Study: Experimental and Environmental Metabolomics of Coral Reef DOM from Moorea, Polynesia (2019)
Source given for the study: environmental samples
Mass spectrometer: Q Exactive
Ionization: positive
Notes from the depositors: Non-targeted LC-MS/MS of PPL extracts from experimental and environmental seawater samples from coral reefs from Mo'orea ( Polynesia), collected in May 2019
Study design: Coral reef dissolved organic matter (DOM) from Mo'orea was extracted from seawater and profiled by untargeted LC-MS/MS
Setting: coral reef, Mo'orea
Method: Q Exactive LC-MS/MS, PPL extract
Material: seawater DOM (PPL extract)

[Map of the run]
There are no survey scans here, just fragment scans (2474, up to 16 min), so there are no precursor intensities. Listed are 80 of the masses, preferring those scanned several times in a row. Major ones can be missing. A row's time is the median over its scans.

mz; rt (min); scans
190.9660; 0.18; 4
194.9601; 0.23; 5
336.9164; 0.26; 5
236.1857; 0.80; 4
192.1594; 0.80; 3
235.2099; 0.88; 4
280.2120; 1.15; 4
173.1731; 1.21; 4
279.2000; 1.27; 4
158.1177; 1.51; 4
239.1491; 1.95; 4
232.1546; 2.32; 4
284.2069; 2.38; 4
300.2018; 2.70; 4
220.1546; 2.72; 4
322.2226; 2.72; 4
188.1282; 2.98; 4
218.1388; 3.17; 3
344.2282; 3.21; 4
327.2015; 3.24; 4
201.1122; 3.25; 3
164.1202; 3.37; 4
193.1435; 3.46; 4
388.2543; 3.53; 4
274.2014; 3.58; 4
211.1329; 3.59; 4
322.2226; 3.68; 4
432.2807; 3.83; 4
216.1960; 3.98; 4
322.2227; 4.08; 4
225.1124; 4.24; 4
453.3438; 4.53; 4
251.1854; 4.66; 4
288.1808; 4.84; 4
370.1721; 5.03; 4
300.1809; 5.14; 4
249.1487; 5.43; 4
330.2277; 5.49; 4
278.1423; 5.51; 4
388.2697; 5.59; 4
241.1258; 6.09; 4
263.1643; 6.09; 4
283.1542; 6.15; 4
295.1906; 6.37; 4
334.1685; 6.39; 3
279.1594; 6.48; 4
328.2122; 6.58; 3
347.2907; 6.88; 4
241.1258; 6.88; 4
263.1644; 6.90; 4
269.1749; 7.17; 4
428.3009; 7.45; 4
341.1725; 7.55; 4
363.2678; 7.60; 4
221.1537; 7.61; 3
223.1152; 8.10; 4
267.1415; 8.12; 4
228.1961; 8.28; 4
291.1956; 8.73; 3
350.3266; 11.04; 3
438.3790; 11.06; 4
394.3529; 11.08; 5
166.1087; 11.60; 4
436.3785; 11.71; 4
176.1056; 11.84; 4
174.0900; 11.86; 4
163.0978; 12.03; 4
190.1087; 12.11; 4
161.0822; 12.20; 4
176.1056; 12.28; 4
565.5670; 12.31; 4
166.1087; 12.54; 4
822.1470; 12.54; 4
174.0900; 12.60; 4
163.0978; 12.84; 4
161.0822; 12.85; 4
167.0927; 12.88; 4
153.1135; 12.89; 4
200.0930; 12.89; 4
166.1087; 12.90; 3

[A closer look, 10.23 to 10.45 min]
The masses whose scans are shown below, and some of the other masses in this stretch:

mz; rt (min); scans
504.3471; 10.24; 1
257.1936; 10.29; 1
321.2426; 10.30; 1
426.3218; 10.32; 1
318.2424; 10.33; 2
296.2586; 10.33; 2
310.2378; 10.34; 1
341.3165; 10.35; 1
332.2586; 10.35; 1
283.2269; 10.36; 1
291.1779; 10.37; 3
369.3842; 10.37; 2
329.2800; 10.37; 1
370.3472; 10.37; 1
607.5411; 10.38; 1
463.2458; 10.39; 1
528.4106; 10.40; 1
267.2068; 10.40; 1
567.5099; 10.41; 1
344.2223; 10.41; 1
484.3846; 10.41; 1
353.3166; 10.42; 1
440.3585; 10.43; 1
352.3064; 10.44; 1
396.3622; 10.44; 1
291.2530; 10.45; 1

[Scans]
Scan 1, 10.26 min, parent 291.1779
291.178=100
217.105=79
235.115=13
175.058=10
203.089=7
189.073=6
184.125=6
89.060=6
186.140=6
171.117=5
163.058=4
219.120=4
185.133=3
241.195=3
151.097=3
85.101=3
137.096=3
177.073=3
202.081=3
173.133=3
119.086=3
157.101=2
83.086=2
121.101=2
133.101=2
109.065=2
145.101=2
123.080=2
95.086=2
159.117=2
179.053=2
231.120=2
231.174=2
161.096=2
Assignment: Ion formula probably C18H27OS+.
Assigned peaks:
  163.058 = C10H11S+
  171.117 = C13H15+
  175.058 = C11H11S+
  189.073 = C12H13S+
  203.089 = C13H15S+ loss of C5H12O
  217.105 = C14H17S+ loss of C4H10O
  219.120 = C14H19S+ loss of C4H8O
  235.115 = C14H19OS+ loss of C4H8
  291.178 = C18H27OS+ precursor

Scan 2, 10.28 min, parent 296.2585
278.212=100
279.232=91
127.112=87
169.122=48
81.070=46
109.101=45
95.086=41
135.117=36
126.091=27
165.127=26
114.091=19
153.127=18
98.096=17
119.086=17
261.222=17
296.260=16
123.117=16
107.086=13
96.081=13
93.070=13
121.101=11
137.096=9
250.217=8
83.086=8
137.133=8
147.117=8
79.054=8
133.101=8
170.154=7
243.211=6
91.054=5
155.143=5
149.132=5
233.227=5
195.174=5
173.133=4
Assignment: Ion formula C18H34NO2+; adduct and structure open.
Assigned peaks:
  79.054 = C6H7+
  81.070 = C6H9+
  83.086 = C6H11+
  91.054 = C7H7+
  93.070 = C7H9+
  95.086 = C7H11+
  96.081 = C6H10N+
  98.096 = C6H12N+
  107.086 = C8H11+
  109.101 = C8H13+
  114.091 = C6H12NO+
  119.086 = C9H11+
  121.101 = C9H13+
  123.117 = C9H15+
  126.091 = C7H12NO+
  127.112 = C8H15O+
  133.101 = C10H13+
  135.117 = C10H15+
  137.096 = C9H13O+
  137.133 = C10H17+
  147.117 = C11H15+
  149.132 = C11H17+
  153.127 = C10H17O+
  155.143 = C10H19O+
  165.127 = C11H17O+
  169.122 = C10H17O2+
  170.154 = C10H20NO+
  195.174 = C13H23O+
  233.227 = C17H29+ loss of CH5NO2
  243.211 = C18H27+ loss of 2 H2O + NH3
  250.217 = C16H28NO+ loss of C2H6O
  261.222 = C18H29O+ loss of H2O + NH3
  279.232 = C18H31O2+ loss of NH3
  296.260 = C18H34NO2+ precursor

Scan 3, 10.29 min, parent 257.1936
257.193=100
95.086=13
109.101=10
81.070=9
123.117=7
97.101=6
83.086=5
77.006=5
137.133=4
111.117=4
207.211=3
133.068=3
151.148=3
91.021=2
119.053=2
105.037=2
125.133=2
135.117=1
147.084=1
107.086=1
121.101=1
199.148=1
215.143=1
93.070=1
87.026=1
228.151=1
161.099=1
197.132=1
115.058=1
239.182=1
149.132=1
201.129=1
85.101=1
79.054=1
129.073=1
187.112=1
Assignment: Ion formula C15H29OS+; adduct and structure open.
Assigned peaks:
  77.006 = C2H5OS+
  79.054 = C6H7+
  81.070 = C6H9+
  83.086 = C6H11+
  85.101 = C6H13+
  87.026 = C4H7S+
  91.021 = C3H7OS+
  93.070 = C7H9+
  95.086 = C7H11+
  97.101 = C7H13+
  105.037 = C4H9OS+
  107.086 = C8H11+
  109.101 = C8H13+
  111.117 = C8H15+
  115.058 = C6H11S+
  119.053 = C5H11OS+
  121.101 = C9H13+
  123.117 = C9H15+
  125.133 = C9H17+
  129.073 = C7H13S+
  133.068 = C6H13OS+
  135.117 = C10H15+
  137.133 = C10H17+
  147.084 = C7H15OS+
  149.132 = C11H17+
  151.148 = C11H19+
  161.099 = C8H17OS+ loss of C7H12
  207.211 = C15H27+ loss of H2OS
  257.193 = C15H29OS+ precursor

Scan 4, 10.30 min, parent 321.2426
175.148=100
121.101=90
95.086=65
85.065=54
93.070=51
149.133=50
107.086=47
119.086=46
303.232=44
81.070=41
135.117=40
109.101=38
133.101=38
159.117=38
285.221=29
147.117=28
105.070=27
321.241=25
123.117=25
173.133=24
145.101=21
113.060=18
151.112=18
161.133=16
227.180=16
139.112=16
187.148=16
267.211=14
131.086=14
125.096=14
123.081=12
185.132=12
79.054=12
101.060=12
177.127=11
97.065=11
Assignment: Ion formula C20H33O3+; adduct and structure open.
Assigned peaks:
  79.054 = C6H7+
  81.070 = C6H9+
  85.065 = C5H9O+
  93.070 = C7H9+
  95.086 = C7H11+
  97.065 = C6H9O+
  101.060 = C5H9O2+
  105.070 = C8H9+
  107.086 = C8H11+
  109.101 = C8H13+
  113.060 = C6H9O2+
  119.086 = C9H11+
  121.101 = C9H13+
  123.081 = C8H11O+
  123.117 = C9H15+
  125.096 = C8H13O+
  131.086 = C10H11+
  133.101 = C10H13+
  135.117 = C10H15+
  139.112 = C9H15O+
  145.101 = C11H13+
  147.117 = C11H15+
  149.133 = C11H17+
  151.112 = C10H15O+
  159.117 = C12H15+
  161.133 = C12H17+
  173.133 = C13H17+
  175.148 = C13H19+
  177.127 = C12H17O+
  187.148 = C14H19+
  227.180 = C17H23+
  267.211 = C20H27+ loss of 3 H2O
  285.221 = C20H29O+ loss of 2 H2O
  303.232 = C20H31O2+ loss of H2O
  321.241 = C20H33O3+ precursor

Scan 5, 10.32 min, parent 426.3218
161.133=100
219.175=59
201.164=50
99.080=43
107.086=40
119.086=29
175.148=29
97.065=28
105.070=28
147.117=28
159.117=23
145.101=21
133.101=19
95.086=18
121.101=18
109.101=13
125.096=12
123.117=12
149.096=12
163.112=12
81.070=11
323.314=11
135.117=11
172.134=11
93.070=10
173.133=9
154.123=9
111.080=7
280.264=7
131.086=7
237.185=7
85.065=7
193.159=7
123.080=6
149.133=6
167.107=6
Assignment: Ion formula C24H44NO5+; adduct and structure open.
Assigned peaks:
  81.070 = C6H9+
  85.065 = C5H9O+
  93.070 = C7H9+
  95.086 = C7H11+
  97.065 = C6H9O+
  99.080 = C6H11O+
  105.070 = C8H9+
  107.086 = C8H11+
  109.101 = C8H13+
  111.080 = C7H11O+
  119.086 = C9H11+
  121.101 = C9H13+
  123.080 = C8H11O+
  123.117 = C9H15+
  125.096 = C8H13O+
  131.086 = C10H11+
  133.101 = C10H13+
  135.117 = C10H15+
  145.101 = C11H13+
  147.117 = C11H15+
  149.096 = C10H13O+
  149.133 = C11H17+
  154.123 = C9H16NO+
  159.117 = C12H15+
  161.133 = C12H17+
  163.112 = C11H15O+
  167.107 = C10H15O2+
  172.134 = C9H18NO2+
  173.133 = C13H17+
  175.148 = C13H19+
  193.159 = C13H21O+
  201.164 = C15H21+
  219.175 = C15H23O+
  237.185 = C15H25O2+
  280.264 = C18H34NO+

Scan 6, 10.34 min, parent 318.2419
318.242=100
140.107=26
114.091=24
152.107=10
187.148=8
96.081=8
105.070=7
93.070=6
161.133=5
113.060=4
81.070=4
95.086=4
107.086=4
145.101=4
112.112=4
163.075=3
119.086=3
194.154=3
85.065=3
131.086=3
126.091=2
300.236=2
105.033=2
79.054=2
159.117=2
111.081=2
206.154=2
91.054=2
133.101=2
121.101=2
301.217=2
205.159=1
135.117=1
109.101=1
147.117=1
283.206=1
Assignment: Ion formula C20H32NO2+; adduct and structure open.
Assigned peaks:
  79.054 = C6H7+
  81.070 = C6H9+
  85.065 = C5H9O+
  91.054 = C7H7+
  93.070 = C7H9+
  95.086 = C7H11+
  96.081 = C6H10N+
  105.033 = C7H5O+
  105.070 = C8H9+
  107.086 = C8H11+
  109.101 = C8H13+
  111.081 = C7H11O+
  112.112 = C7H14N+
  113.060 = C6H9O2+
  114.091 = C6H12NO+
  119.086 = C9H11+
  121.101 = C9H13+
  126.091 = C7H12NO+
  131.086 = C10H11+
  133.101 = C10H13+
  135.117 = C10H15+
  140.107 = C8H14NO+
  145.101 = C11H13+
  147.117 = C11H15+
  152.107 = C9H14NO+
  159.117 = C12H15+
  161.133 = C12H17+
  163.075 = C10H11O2+
  187.148 = C14H19+
  194.154 = C12H20NO+
  205.159 = C14H21O+
  206.154 = C13H20NO+
  283.206 = C20H27O+ loss of H2O + NH3
  301.217 = C20H29O2+ loss of NH3
  318.242 = C20H32NO2+ precursor

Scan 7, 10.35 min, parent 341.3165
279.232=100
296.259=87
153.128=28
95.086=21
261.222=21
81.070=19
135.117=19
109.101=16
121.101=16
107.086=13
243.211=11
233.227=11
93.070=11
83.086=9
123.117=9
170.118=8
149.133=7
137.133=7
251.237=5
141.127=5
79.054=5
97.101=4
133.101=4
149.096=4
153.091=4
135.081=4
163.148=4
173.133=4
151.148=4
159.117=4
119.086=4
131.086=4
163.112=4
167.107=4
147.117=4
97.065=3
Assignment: Ion formula probably C20H41N2O2+. This ion alone may not settle the call.
Assigned peaks:
  79.054 = C6H7+
  81.070 = C6H9+
  83.086 = C6H11+
  93.070 = C7H9+
  95.086 = C7H11+
  97.101 = C7H13+
  107.086 = C8H11+
  109.101 = C8H13+
  121.101 = C9H13+
  123.117 = C9H15+
  133.101 = C10H13+
  135.117 = C10H15+
  137.133 = C10H17+
  141.127 = C9H17O+
  149.096 = C10H13O+
  149.133 = C11H17+
  153.091 = C9H13O2+
  153.128 = C10H17O+
  170.118 = C9H16NO2+
  233.227 = C17H29+
  251.237 = C17H31O+ loss of C3H10N2O
  296.259 = C18H34NO2+ loss of C2H7N

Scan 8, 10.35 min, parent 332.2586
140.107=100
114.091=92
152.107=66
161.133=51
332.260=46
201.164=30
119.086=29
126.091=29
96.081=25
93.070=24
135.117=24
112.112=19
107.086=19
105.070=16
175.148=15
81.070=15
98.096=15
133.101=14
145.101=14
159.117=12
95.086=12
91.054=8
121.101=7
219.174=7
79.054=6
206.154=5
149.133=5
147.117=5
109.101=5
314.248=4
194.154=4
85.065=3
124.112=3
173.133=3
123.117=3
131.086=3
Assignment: Likely formula C21H33NO2 ([M+H]+, ion C21H34NO2+).
Assigned peaks:
  79.054 = C6H7+
  81.070 = C6H9+
  91.054 = C7H7+
  93.070 = C7H9+
  95.086 = C7H11+
  96.081 = C6H10N+
  98.096 = C6H12N+
  105.070 = C8H9+
  107.086 = C8H11+
  109.101 = C8H13+
  112.112 = C7H14N+
  114.091 = C6H12NO+
  119.086 = C9H11+
  121.101 = C9H13+
  126.091 = C7H12NO+
  133.101 = C10H13+
  135.117 = C10H15+
  140.107 = C8H14NO+
  145.101 = C11H13+
  147.117 = C11H15+
  149.133 = C11H17+
  152.107 = C9H14NO+
  159.117 = C12H15+
  161.133 = C12H17+
  175.148 = C13H19+
  201.164 = C15H21+
  206.154 = C13H20NO+
  219.174 = C15H23O+
  314.248 = C21H32NO+ loss of H2O
  332.260 = C21H34NO2+ precursor

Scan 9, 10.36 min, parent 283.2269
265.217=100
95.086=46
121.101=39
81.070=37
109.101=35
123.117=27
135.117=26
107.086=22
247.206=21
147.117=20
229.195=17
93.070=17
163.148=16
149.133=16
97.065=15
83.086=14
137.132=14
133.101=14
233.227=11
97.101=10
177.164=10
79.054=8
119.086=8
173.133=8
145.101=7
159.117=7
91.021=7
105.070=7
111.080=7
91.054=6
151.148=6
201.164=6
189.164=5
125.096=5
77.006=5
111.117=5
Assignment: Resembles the [M+H]+ spectrum of FA 18:2;O (m/z 297.2424); the precursor differs by -CH2. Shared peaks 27, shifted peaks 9. That gives C17H30O3 ([M+H]+). Likely change: one CH2 fewer (demethylated form or lower homolog). The formula is firmer than the structure.
Assigned peaks:
  79.054 = C6H7+
  81.070 = C6H9+
  83.086 = C6H11+
  91.054 = C7H7+
  93.070 = C7H9+
  95.086 = C7H11+
  97.065 = C6H9O+
  97.101 = C7H13+
  105.070 = C8H9+
  107.086 = C8H11+
  109.101 = C8H13+
  111.080 = C7H11O+
  119.086 = C9H11+
  121.101 = C9H13+
  123.117 = C9H15+
  125.096 = C8H13O+
  133.101 = C10H13+
  135.117 = C10H15+
  137.132 = C10H17+
  145.101 = C11H13+
  147.117 = C11H15+
  149.133 = C11H17+
  151.148 = C11H19+
  163.148 = C12H19+
  177.164 = C13H21+
  229.195 = C17H25+ loss of 3 H2O
  247.206 = C17H27O+ loss of 2 H2O
  265.217 = C17H29O2+ loss of H2O

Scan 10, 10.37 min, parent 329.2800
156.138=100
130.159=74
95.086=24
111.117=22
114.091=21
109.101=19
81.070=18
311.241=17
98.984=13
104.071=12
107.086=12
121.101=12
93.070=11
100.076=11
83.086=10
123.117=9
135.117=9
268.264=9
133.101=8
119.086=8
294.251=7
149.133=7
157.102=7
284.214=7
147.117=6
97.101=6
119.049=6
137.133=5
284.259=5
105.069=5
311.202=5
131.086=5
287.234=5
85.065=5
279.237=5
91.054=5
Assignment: Candidate ion formulas, none certain: C18H37N2O3+ 0.62. The first would be C18H36N2O3 as [M+H]+. Assuming C18H37N2O3+: fragment formulas: 284.259 C17H34NO2+, 268.264 C17H34NO+, 157.102 C12H13+, 156.138 C9H18NO+, 149.133 C11H17+, 147.117 C11H15+, 137.133 C10H17+, 135.117 C10H15+, 133.101 C10H13+, 131.086 C10H11+, 130.159 C8H20N+, 123.117 C9H15+, 121.101 C9H13+, 119.086 C9H11+, 119.049 C8H7O+, 114.091 C6H12NO+, 111.117 C8H15+, 109.101 C8H13+, 107.086 C8H11+, 105.069 C8H9+, 104.071 C4H10NO2+, 100.076 C5H10NO+, 97.101 C7H13+, 95.086 C7H11+, 93.070 C7H9+, 91.054 C7H7+, 85.065 C5H9O+, 83.086 C6H11+, 81.070 C6H9+.

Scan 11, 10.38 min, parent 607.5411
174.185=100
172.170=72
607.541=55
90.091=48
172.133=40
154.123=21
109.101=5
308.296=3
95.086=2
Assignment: Candidate ion formulas, none certain: C37H71N2O4+ 0.79. Assuming C37H71N2O4+: assigned ions: 174.185 C10H24NO+, 172.170 C10H22NO+, 172.133 C9H18NO2+, 154.123 C9H16NO+, 109.101 C8H13+, 90.091 C4H12NO+.

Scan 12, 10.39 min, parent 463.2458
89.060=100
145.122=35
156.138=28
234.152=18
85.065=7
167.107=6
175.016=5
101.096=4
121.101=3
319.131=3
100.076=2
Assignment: Likely formula C22H39O8P ([M+H]+, ion C22H40O8P+).
Structure candidates for C22H39O8P [M+H]+, most likely first:
  CCCCOCCOCCOP(=O)(OCCOCCOCCCC)Oc1ccccc1 (in silico): 21%
  none of these: 79%
Assigned peaks:
  85.065 = C5H9O+
  89.060 = C4H9O2+
  145.122 = C8H17O2+
  167.107 = C10H15O2+
  175.016 = C6H8O4P+

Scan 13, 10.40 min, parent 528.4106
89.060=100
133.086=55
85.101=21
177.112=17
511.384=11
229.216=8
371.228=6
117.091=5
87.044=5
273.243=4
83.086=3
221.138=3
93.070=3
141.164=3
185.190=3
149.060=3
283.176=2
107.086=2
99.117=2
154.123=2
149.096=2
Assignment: Likely formula C26H54O9 ([M+NH4]+, ion C26H58NO9+). Class: Organooxygen compounds.
Structure candidates for C26H54O9 [M+NH4]+, most likely first:
  CCCCCCCCCCOCCOCCOCCOCCOCCOCCOCCOCCO: 46%
  CC(C)CCCCCCCOCCOCCOCCOCCOCCOCCOCCOCCO: 5%
  none of these: 49%
Assigned peaks:
  85.101 = C6H13+
  87.044 = C4H7O2+
  89.060 = C4H9O2+
  117.091 = C6H13O2+
  133.086 = C6H13O3+
  177.112 = C8H17O4+
  229.216 = C14H29O2+
  273.243 = C16H33O3+
  371.228 = C16H35O9+
  511.384 = C26H55O9+ loss of NH3

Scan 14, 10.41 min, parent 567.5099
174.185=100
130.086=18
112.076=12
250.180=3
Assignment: Formula C34H66N2O4 ([M+H]+), rings plus double bonds: 3. No structure assigned.
Assigned peaks:
  112.076 = C6H10NO+
  130.086 = C6H12NO2+
  174.185 = C10H24NO+

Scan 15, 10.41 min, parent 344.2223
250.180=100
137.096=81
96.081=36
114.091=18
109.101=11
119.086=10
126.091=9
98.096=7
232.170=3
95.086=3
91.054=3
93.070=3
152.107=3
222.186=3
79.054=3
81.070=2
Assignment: Ion formula C21H30NO3+; adduct and structure open.
Assigned peaks:
  96.081 = C6H10N+
  98.096 = C6H12N+
  109.101 = C8H13+
  114.091 = C6H12NO+
  119.086 = C9H11+
  126.091 = C7H12NO+
  137.096 = C9H13O+
  250.180 = C15H24NO2+ loss of C6H6O

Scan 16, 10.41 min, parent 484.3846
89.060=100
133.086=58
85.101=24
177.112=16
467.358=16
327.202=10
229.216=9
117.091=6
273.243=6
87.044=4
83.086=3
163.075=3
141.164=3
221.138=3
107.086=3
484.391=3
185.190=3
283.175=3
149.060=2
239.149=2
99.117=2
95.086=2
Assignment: Tentatively CCCCCCCCCCOCCOCCOCCOCCOCCOCCOCCO or a related isomer (C24H50O8, [M+NH4]+). Class: Organooxygen compounds.
Assigned peaks:
  85.101 = C6H13+
  89.060 = C4H9O2+
  117.091 = C6H13O2+
  133.086 = C6H13O3+
  177.112 = C8H17O4+
  229.216 = C14H29O2+
  327.202 = C14H31O8+
  467.358 = C24H51O8+ loss of NH3

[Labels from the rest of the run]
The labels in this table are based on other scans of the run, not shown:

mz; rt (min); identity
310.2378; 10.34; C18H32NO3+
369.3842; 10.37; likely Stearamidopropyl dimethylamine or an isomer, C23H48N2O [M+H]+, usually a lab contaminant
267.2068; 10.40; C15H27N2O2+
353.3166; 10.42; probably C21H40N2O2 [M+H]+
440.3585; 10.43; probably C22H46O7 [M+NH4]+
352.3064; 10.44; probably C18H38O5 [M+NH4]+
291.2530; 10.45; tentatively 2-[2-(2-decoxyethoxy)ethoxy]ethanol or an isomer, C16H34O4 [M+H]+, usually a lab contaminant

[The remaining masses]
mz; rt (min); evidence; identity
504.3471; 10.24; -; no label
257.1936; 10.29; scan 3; C15H29OS+
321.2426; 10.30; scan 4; C20H33O3+
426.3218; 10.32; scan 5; C24H44NO5+
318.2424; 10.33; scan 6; C20H32NO2+
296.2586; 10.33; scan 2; C18H34NO2+
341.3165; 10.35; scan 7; tentatively C20H41N2O2+
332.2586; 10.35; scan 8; probably C21H33NO2 [M+H]+
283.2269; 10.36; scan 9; probably C17H30O3 [M+H]+
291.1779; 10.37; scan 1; tentatively C18H27OS+
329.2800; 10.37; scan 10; no label
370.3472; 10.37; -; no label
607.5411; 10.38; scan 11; no label
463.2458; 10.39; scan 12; probably C22H39O8P [M+H]+
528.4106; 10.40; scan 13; probably C26H54O9 [M+NH4]+
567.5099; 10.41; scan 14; probably C34H66N2O4 [M+H]+
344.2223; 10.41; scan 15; C21H30NO3+
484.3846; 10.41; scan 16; tentatively CCCCCCCCCCOCCOCCOCCOCCOCCOCCOCCO or an isomer, C24H50O8 [M+NH4]+, usually a lab contaminant
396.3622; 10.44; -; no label